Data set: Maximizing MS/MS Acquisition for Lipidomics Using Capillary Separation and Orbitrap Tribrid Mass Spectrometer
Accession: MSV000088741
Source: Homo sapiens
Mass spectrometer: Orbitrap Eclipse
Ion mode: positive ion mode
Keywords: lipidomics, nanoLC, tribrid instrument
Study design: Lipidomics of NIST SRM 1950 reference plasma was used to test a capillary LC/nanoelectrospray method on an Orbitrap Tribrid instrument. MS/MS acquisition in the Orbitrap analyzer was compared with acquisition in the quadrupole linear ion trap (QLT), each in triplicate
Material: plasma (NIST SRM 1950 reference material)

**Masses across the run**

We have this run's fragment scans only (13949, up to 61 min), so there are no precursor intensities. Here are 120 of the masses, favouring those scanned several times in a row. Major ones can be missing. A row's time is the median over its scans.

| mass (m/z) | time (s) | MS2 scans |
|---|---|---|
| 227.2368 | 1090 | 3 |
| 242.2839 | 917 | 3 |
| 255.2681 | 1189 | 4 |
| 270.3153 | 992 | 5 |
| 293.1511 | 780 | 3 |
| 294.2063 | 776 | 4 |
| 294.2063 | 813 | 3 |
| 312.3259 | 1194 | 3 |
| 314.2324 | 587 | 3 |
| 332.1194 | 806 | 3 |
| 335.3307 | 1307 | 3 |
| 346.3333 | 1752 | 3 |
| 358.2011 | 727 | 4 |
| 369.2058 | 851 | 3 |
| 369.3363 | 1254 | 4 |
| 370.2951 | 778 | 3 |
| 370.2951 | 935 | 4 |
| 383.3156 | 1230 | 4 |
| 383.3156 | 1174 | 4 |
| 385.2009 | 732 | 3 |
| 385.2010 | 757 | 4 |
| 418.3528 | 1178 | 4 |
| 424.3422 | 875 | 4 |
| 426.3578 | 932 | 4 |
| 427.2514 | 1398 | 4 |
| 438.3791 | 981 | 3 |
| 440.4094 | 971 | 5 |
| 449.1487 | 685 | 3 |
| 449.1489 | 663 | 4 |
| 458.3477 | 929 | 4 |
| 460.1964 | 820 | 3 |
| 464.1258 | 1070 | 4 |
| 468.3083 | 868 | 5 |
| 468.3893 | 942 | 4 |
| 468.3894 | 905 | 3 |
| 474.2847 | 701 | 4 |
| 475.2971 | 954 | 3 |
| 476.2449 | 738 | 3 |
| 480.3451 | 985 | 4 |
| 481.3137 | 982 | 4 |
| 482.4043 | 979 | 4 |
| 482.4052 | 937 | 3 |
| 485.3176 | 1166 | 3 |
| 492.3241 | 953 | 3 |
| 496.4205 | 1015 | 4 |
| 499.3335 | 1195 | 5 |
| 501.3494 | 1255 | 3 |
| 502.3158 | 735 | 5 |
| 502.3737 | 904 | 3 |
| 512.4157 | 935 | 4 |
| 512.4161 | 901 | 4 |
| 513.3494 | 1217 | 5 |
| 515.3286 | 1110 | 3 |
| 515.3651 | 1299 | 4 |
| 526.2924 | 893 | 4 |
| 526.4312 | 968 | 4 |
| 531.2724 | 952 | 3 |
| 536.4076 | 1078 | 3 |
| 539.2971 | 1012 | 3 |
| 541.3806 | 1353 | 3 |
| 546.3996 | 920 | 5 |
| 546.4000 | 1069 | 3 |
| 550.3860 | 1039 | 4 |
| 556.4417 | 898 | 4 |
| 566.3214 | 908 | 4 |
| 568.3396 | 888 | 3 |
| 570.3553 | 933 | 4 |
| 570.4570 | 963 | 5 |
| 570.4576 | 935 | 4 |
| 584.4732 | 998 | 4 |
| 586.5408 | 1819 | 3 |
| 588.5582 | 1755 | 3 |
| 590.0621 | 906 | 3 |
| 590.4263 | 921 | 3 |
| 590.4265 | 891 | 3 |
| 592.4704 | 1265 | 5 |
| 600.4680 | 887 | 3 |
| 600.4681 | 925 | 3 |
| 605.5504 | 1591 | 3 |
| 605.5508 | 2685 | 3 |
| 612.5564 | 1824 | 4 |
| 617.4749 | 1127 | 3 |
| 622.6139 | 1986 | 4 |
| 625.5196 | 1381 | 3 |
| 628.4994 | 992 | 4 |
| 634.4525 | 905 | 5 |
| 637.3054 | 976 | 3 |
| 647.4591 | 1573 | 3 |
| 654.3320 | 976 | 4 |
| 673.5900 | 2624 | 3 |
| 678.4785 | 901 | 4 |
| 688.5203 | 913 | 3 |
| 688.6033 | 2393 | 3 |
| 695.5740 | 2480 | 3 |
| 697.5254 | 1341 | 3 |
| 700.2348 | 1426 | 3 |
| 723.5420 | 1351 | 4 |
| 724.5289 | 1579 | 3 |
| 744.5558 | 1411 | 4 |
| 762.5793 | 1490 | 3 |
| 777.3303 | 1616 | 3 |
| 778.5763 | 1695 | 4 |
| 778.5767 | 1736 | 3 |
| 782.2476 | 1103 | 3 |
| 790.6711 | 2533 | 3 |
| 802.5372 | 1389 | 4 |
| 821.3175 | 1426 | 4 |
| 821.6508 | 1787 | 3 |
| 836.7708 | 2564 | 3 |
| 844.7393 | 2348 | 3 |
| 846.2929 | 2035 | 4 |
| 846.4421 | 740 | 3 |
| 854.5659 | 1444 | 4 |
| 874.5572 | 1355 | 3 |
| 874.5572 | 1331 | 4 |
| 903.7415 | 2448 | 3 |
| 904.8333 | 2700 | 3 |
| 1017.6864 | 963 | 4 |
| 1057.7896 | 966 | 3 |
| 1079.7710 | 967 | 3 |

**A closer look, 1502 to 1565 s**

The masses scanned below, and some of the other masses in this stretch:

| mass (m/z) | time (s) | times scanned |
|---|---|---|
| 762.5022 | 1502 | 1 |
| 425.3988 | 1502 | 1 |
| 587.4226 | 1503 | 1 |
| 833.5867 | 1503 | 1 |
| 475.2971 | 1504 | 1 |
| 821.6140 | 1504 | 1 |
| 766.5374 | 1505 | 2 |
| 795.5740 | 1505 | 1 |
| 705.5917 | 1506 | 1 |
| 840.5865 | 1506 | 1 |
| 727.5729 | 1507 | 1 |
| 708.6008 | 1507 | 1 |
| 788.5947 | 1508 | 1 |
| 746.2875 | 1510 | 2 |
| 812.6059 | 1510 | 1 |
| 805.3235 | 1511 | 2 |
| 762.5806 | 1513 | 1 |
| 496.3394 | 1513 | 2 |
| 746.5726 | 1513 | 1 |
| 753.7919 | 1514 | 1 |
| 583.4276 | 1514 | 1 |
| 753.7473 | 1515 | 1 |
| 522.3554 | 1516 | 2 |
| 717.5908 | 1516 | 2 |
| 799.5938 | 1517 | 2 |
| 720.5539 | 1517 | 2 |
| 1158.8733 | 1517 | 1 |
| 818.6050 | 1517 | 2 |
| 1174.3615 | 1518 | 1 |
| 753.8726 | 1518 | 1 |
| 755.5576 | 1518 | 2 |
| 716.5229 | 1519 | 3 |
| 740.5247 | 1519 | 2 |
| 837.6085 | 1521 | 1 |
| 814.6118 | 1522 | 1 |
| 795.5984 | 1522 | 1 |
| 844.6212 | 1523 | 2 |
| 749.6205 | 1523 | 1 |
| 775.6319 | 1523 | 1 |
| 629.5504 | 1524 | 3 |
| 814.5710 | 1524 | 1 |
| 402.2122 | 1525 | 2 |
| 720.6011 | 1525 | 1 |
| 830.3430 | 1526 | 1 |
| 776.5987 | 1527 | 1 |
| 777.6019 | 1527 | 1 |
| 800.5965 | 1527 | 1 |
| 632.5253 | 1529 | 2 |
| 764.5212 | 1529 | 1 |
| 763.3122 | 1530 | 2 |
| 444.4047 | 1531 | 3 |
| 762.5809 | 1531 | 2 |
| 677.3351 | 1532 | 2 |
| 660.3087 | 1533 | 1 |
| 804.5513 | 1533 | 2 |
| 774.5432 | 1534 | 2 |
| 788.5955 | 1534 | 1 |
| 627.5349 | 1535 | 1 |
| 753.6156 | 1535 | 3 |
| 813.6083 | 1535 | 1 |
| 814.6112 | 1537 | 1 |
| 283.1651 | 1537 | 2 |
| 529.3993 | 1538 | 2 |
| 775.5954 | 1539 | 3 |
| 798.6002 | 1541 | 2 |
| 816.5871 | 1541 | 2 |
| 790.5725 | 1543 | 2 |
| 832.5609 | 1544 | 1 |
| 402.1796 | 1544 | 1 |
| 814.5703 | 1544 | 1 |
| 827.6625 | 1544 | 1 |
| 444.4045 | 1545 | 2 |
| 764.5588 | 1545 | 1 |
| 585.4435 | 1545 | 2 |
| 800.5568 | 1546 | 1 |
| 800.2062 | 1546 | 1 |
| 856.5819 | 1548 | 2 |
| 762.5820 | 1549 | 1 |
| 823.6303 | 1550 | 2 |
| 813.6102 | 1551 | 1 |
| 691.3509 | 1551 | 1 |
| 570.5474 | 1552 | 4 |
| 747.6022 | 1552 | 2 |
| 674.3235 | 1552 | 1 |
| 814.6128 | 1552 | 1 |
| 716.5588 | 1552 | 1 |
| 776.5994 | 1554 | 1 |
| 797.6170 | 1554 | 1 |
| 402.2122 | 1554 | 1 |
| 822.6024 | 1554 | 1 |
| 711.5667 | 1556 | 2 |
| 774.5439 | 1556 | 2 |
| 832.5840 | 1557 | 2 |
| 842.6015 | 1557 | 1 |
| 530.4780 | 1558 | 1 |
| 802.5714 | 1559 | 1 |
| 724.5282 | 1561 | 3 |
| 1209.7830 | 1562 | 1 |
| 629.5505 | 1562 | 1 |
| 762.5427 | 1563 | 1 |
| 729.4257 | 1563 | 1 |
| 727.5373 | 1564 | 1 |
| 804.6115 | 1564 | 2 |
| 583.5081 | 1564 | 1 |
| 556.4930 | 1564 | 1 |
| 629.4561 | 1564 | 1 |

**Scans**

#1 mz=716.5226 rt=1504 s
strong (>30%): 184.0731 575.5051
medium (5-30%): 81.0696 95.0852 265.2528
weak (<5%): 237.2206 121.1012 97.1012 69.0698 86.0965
Composition C39H75NO8P+; not identified further. Estimated probability 1.00.
Peak assignments:
m/z 265.2528 C18H33O+
m/z 237.2206 C16H29O+
m/z 184.0731 C5H15NO4P+
m/z 95.0852 C7H11+
m/z 81.0696 C6H9+

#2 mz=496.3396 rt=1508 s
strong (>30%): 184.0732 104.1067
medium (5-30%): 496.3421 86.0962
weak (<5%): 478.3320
Level 3: LPC 16:0 | C24H50NO7P | [M+H]+.
Peak assignments:
m/z 496.3421 C24H51NO7P+ (precursor)
m/z 184.0732 C5H15NO4P+
m/z 104.1067 C5H14NO+
m/z 86.0962 C5H12N+

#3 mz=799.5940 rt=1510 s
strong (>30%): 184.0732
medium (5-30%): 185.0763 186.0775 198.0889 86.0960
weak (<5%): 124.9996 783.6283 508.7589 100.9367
A weak lead: PC 36:4, C44H80NO8P, [M+NH4]+. Another ion of the same compound would help confirm this. Estimated probability 0.57.
Peak assignments:
m/z 198.0889 C6H17NO4P+
m/z 184.0732 C5H15NO4P+
m/z 124.9996 C2H6O4P+
m/z 86.0960 C5H12N+

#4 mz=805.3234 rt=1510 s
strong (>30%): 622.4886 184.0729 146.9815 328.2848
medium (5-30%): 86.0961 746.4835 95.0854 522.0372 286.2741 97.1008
Fragments with one fitting formula: 97.1008 C7H13+, 95.0854 C7H11+, 86.0961 C5H12N+.

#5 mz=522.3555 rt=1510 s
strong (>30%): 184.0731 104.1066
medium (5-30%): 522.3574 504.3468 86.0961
Fragments are those of a lysophosphatidylcholine. Mass fits LPC 18:1, C26H52NO7P, as [M+H]+. Double-bond position and branching are not determined.
Peak assignments:
m/z 522.3574 C26H53NO7P+ (precursor)
m/z 184.0731 C5H15NO4P+
m/z 104.1066 C5H14NO+
m/z 86.0961 C5H12N+

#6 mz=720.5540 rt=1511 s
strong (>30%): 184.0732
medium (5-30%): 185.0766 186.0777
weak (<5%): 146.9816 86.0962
Lipid PC 31:0 (C39H78NO8P, [M+H]+); chains and positions are not fixed. Estimated probability 0.94.
Peak assignments:
m/z 184.0732 C5H15NO4P+

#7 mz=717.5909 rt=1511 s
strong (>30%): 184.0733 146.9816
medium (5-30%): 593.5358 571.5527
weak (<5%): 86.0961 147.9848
A weak lead: SM 35:1;O2, C40H81N2O6P, [M+H]+. This scan alone may not settle the call. Estimated probability 0.53.
Peak assignments:
m/z 593.5358 C33H74N2O4P+ (C7H8O2 lost)
m/z 571.5527 C38H71N2O+
m/z 184.0733 C5H15NO4P+

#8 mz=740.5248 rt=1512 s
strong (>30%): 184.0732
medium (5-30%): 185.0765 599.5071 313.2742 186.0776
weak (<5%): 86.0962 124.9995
Composition C41H75NO8P+; not identified further. Estimated probability 1.00. Class: Glycerophospholipids.
Peak assignments:
m/z 184.0732 C5H15NO4P+

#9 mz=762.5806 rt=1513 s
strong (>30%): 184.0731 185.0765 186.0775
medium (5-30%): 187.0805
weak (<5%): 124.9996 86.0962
Best ion formula, uncertain: C45H81NO6P+. Another ion of the same compound would help confirm this. Estimated probability 0.52.
Peak assignments:
m/z 184.0731 C5H15NO4P+
m/z 124.9996 C2H6O4P+

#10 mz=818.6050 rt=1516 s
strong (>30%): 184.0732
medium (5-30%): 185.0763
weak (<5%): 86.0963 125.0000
Lipid: PC O-40:7 (C48H84NO7P, [M+H]+).
Peak assignments:
m/z 184.0732 C5H15NO4P+
m/z 86.0963 C5H12N+

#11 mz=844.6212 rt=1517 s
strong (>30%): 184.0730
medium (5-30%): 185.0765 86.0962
Level 3: PC O-42:8 | C50H86NO7P | [M+H]+.
Peak assignments:
m/z 184.0730 C5H15NO4P+
m/z 86.0962 C5H12N+

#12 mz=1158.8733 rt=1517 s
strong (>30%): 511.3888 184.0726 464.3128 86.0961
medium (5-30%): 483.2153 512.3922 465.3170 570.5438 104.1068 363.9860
Fragments with one fitting formula: 104.1068 C5H14NO+, 86.0961 C5H12N+. Possible markers: 104.1068 (choline).

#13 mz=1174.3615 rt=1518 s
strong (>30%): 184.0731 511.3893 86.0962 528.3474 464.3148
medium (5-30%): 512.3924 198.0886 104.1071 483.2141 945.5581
Fragments with one fitting formula: 104.1071 C5H14NO+, 86.0962 C5H12N+. Possible markers: 104.1071 (choline).

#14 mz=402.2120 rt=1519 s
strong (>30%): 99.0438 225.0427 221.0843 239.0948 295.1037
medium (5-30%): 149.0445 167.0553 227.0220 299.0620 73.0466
Reads as siloxane background ion. Estimated probability 0.95.

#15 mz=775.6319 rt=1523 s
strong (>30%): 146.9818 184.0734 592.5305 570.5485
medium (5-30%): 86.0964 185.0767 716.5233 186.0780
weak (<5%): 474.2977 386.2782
Best ion formula, uncertain: C43H88N2O7P+. Estimated probability 0.67.
Peak assignments:
m/z 184.0734 C5H15NO4P+
m/z 86.0964 C5H12N+

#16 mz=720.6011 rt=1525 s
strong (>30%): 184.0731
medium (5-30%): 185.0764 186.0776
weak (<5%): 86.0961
Ranked ion formulas (unconfirmed): C39H83N3O6P+, score 0.59. If right, neutral C39H82N3O6P, [M+H]+.

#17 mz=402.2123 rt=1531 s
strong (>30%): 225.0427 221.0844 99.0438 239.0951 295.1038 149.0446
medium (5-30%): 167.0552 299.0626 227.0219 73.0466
Reads as siloxane background ion. Estimated probability 0.95.

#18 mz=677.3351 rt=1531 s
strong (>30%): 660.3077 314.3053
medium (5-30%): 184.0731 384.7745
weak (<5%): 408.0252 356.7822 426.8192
Precursor loses NH3 to 660.3077. Ranked ion formulas (unconfirmed): C27H53N2O17+, score 0.34; C43H46N2NaO4+, score 0.11.

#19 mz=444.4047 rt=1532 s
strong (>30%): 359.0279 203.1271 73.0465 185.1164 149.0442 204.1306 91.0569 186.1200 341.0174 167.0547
Ion C26H54NO4+, likely [M+NH4]+ of C26H50O4; structure open. Much of the strong signal is not assigned to this ion.

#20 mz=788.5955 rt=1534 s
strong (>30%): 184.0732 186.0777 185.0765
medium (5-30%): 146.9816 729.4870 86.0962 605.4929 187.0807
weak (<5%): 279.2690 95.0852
Best ion formula, uncertain: C47H83NO6P+. Another ion of the same compound would help confirm this. Estimated probability 0.81.
Peak assignments:
m/z 605.4929 C41H65O3+
m/z 184.0732 C5H15NO4P+
m/z 86.0962 C5H12N+

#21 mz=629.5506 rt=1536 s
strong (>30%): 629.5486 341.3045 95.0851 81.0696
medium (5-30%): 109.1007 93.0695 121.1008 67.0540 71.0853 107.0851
Best ion formula, uncertain: C41H73O4+. Estimated probability 0.74.
Peak assignments:
m/z 629.5486 C41H73O4+ (precursor)
m/z 341.3045 C21H41O3+
m/z 121.1008 C9H13+
m/z 109.1007 C8H13+
m/z 107.0851 C8H11+
m/z 95.0851 C7H11+
m/z 93.0695 C7H9+
m/z 81.0696 C6H9+
m/z 71.0853 C5H11+
m/z 67.0540 C5H7+

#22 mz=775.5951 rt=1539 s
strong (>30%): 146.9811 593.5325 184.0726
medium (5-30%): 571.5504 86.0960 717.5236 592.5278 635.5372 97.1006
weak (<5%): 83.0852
Best ion formula, uncertain: C42H84N2O8P+. This scan alone may not settle the call.

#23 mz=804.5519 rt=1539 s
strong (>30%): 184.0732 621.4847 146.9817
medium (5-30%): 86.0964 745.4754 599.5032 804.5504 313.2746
Best ion formula, uncertain: C44H80NNaO8P+. Estimated probability 0.62.
Peak assignments:
m/z 804.5504 C44H80NNaO8P+ (precursor)
m/z 745.4754 C41H71NaO8P+ (C3H9N lost)
m/z 599.5032 C39H67O4+
m/z 146.9817 C2H5NaO4P+
m/z 86.0964 C5H12N+

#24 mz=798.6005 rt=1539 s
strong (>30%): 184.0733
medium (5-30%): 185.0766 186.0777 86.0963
Best ion formula, uncertain: C45H85NO8P+. Estimated probability 0.89. Class: Glycerophospholipids.
Peak assignments:
m/z 184.0733 C5H15NO4P+
m/z 86.0963 C5H12N+

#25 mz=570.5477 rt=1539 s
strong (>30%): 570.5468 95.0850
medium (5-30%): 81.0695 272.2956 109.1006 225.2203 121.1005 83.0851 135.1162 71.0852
Fragments with one fitting formula: 135.1162 C10H15+, 121.1005 C9H13+, 109.1006 C8H13+, 95.0850 C7H11+, 83.0851 C6H11+, 81.0695 C6H9+, 71.0852 C5H11+.

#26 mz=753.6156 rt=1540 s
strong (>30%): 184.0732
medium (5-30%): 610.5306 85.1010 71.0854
Fragments with one fitting formula: 85.1010 C6H13+, 71.0854 C5H11+.

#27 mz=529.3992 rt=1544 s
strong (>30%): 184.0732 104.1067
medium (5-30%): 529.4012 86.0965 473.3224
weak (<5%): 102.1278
Fragments with one fitting formula: 104.1067 C5H14NO+, 86.0965 C5H12N+. Possible markers: 104.1067 (choline). Ranked ion formulas (unconfirmed): C32H53N2O4+, score 0.26.

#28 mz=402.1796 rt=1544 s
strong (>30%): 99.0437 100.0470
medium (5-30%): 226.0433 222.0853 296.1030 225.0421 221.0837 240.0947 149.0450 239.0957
Fragments with one fitting formula: 149.0450 C6H5N4O+, 99.0437 C5H7O2+.

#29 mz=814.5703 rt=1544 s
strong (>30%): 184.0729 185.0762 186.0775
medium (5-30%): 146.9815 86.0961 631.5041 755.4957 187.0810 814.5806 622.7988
Precursor loses C3H9N to 755.4957. Fragments with one fitting formula: 86.0961 C5H12N+.

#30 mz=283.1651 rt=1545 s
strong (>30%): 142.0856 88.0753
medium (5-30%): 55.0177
Best ion formula, uncertain: C14H23N2O4+. Estimated probability 0.74.
Peak assignments:
m/z 142.0856 C7H12NO2+ (C7H11NO2 lost)
m/z 88.0753 C4H10NO+ (C10H13NO3 lost)
m/z 55.0177 C3H3O+

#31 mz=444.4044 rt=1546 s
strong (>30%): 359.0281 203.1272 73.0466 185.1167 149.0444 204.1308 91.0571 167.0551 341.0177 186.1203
Ion C26H54NO4+, likely [M+NH4]+ of C26H50O4; structure open. Much of the strong signal is not assigned to this ion.

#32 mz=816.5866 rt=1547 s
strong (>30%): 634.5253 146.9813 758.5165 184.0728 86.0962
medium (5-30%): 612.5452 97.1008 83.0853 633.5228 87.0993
Composition C46H84NNaO7P+; not identified further. Estimated probability 0.92. Class: Glycerophospholipids. This scan alone may not settle the call.
Peak assignments:
m/z 633.5228 C43H69O3+
m/z 146.9813 C2H5NaO4P+
m/z 97.1008 C7H13+
m/z 86.0962 C5H12N+
m/z 83.0853 C6H11+

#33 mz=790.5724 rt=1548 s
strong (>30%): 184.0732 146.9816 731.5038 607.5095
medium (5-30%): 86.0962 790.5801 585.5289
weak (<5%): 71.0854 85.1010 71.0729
Best ion formula, uncertain: C44H82NNaO7P+. Estimated probability 0.78. Class: Glycerophospholipids.
Peak assignments:
m/z 146.9816 C2H5NaO4P+
m/z 86.0962 C5H12N+
m/z 85.1010 C6H13+
m/z 71.0854 C5H11+

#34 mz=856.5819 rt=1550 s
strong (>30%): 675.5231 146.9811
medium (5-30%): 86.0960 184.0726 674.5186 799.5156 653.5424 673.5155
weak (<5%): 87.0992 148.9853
Best ion formula, uncertain: C48H84NNaO8P+. Estimated probability 0.74. Class: Glycerophospholipids.
Peak assignments:
m/z 146.9811 C2H5NaO4P+
m/z 86.0960 C5H12N+

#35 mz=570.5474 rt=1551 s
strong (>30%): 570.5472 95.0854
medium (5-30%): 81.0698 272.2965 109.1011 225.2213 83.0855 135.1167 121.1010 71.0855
Fragments with one fitting formula: 135.1167 C10H15+, 121.1010 C9H13+, 109.1011 C8H13+, 95.0854 C7H11+, 83.0855 C6H11+, 81.0698 C6H9+, 71.0855 C5H11+.

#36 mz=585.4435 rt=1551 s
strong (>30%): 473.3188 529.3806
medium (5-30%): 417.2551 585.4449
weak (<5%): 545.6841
Composition C37H62O3P+; not identified further.

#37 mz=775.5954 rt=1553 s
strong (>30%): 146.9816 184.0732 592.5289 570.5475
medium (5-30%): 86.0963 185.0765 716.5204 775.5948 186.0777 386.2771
Best ion formula, uncertain: C42H84N2O8P+. This scan alone may not settle the call. Estimated probability 0.74.
Peak assignments:
m/z 775.5948 C42H84N2O8P+ (precursor)
m/z 716.5204 C39H75NO8P+ (C3H9N lost)
m/z 592.5289 C37H70NO4+ (C5H14NO4P lost)
m/z 184.0732 C5H15NO4P+
m/z 86.0963 C5H12N+

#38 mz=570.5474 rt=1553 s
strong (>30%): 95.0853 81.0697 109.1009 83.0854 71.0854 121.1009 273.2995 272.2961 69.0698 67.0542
Fragments with one fitting formula: 121.1009 C9H13+, 109.1009 C8H13+, 95.0853 C7H11+, 83.0854 C6H11+, 81.0697 C6H9+, 71.0854 C5H11+, 69.0698 C5H9+, 67.0542 C5H7+. Ranked ion formulas (unconfirmed): C35H72NO4+, score 0.18.

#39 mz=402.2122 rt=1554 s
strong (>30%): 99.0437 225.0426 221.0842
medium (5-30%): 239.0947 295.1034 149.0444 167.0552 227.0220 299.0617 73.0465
Reads as siloxane background ion. Estimated probability 0.95.

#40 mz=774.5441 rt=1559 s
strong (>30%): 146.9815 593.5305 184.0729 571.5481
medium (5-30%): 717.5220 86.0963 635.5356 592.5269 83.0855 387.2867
Best ion formula, uncertain: C45H77NO7P+. This scan alone may not settle the call.

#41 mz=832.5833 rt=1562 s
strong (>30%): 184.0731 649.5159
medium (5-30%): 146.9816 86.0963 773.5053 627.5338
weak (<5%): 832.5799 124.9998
Best ion formula, uncertain: C46H84NNaO8P+. Estimated probability 0.61. Class: Glycerophospholipids.
Peak assignments:
m/z 832.5799 C46H84NNaO8P+ (precursor)
m/z 773.5053 C43H75NaO8P+ (C3H9N lost)
m/z 627.5338 C41H71O4+
m/z 146.9816 C2H5NaO4P+
m/z 86.0963 C5H12N+

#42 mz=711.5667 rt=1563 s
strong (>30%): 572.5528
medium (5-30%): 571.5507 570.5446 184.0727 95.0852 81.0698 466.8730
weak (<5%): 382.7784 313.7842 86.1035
Fragments with one fitting formula: 95.0852 C7H11+, 81.0698 C6H9+. Ranked ion formulas (unconfirmed): C44H75N2O5+, score 0.18.

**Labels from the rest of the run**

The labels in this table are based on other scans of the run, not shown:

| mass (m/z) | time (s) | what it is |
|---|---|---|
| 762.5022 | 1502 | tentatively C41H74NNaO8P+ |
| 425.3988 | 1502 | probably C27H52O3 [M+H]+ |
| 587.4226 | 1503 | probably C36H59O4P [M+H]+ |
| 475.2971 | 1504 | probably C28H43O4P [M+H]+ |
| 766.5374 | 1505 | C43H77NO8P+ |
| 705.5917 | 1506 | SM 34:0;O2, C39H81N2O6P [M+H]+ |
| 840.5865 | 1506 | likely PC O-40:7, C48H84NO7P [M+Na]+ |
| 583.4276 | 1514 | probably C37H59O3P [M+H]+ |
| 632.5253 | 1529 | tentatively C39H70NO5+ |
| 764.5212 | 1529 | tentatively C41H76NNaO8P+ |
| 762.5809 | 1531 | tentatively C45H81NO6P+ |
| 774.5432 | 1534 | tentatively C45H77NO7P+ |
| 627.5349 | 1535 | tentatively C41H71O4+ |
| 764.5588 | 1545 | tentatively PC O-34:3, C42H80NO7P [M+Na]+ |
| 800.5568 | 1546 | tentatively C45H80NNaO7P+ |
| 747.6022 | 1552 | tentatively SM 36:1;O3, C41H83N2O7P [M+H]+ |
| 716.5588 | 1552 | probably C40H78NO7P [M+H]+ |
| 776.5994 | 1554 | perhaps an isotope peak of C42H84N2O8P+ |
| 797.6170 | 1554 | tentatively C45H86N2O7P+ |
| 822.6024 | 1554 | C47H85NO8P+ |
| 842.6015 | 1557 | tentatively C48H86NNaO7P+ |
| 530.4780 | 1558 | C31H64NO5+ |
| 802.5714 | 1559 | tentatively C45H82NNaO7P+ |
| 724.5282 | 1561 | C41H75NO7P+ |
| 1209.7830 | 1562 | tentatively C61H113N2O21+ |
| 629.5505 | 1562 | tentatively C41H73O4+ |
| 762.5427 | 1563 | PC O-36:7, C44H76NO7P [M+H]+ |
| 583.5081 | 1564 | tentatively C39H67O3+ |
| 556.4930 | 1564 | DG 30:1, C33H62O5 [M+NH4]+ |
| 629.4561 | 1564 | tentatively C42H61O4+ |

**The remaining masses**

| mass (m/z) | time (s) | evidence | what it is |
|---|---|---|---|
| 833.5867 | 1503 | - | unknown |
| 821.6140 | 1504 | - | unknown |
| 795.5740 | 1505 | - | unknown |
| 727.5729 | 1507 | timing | probably [M+Na]+ of the molecule that gives 705.5917 (SM 34:0;O2) |
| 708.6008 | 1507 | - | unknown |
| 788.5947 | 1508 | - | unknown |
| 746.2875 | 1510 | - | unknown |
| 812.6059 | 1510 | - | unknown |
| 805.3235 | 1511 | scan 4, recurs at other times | unknown (perhaps background, or a peak's tail) |
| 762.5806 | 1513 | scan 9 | tentatively C45H81NO6P+ |
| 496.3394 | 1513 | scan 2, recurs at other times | LPC 16:0, C24H50NO7P [M+H]+ (perhaps background, or a peak's tail) |
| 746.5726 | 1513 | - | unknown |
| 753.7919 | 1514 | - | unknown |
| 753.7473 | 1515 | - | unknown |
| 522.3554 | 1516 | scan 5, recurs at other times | LPC 18:1, C26H52NO7P [M+H]+ (perhaps background, or a peak's tail) |
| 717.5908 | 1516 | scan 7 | tentatively SM 35:1;O2, C40H81N2O6P [M+H]+ |
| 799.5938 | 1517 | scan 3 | tentatively PC 36:4, C44H80NO8P [M+NH4]+ |
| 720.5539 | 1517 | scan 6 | PC 31:0, C39H78NO8P [M+H]+ |
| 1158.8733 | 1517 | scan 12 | unknown |
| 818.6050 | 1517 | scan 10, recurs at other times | PC O-40:7, C48H84NO7P [M+H]+ (perhaps background, or a peak's tail) |
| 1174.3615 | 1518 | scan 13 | unknown |
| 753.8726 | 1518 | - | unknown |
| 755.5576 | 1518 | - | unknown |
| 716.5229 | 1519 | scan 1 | C39H75NO8P+ |
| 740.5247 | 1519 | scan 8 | C41H75NO8P+ |
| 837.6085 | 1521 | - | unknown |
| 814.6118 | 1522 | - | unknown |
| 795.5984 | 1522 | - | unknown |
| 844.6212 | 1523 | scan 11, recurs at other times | PC O-42:8, C50H86NO7P [M+H]+ (perhaps background, or a peak's tail) |
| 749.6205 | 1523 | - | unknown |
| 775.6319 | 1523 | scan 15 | tentatively C43H88N2O7P+ |
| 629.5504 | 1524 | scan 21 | tentatively C41H73O4+ |
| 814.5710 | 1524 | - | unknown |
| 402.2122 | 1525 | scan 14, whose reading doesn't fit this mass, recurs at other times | unknown (perhaps background, or a peak's tail) |
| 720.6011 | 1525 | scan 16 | unknown |
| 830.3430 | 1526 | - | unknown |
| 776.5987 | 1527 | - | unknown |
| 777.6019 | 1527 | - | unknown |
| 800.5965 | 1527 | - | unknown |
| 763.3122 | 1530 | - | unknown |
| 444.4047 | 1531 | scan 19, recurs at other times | probably C26H50O4 [M+NH4]+ (the spectrum may be mixed) (perhaps background, or a peak's tail) |
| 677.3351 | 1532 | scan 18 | unknown |
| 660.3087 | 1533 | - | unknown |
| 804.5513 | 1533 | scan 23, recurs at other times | tentatively C44H80NNaO8P+ (perhaps background, or a peak's tail) |
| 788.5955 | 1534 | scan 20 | tentatively C47H83NO6P+ |
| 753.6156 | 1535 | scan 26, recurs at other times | unknown (perhaps background, or a peak's tail) |
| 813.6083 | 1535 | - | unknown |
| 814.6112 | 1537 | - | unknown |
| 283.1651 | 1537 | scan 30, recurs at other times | tentatively C14H23N2O4+ (perhaps background, or a peak's tail) |
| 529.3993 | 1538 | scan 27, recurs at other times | unknown (perhaps background, or a peak's tail) |
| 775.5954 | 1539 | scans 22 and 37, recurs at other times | tentatively C42H84N2O8P+ (perhaps background, or a peak's tail) |
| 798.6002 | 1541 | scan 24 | tentatively C45H85NO8P+ |
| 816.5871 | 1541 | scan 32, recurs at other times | probably C46H84NNaO7P+ (perhaps background, or a peak's tail) |
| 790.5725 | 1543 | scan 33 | tentatively C44H82NNaO7P+ |
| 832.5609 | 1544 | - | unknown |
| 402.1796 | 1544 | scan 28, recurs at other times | unknown (perhaps background, or a peak's tail) |
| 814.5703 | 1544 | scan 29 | unknown |
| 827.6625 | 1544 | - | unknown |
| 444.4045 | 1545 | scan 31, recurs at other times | probably C26H50O4 [M+NH4]+ (the spectrum may be mixed) (perhaps background, or a peak's tail) |
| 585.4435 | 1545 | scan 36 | probably C37H62O3P+ |
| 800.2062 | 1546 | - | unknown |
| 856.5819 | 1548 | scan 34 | tentatively C48H84NNaO8P+ |
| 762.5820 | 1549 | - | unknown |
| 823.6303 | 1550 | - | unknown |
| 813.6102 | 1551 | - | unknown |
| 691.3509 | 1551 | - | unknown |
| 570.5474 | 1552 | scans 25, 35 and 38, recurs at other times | unknown (perhaps background, or a peak's tail) |
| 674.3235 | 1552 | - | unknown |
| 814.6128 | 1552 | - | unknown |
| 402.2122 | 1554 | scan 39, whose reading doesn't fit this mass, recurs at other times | unknown (perhaps background, or a peak's tail) |
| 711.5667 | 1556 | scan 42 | unknown |
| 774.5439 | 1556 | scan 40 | tentatively C45H77NO7P+ |
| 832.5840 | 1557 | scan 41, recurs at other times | tentatively C46H84NNaO8P+ (perhaps background, or a peak's tail) |
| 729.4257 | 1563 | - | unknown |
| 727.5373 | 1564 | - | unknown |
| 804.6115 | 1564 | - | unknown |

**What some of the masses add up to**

- At 1506 s, 2 masses probably come from one molecule, SM 34:0;O2 (C39H81N2O6P): 705.5917 [M+H]+ and 727.5729 [M+Na]+.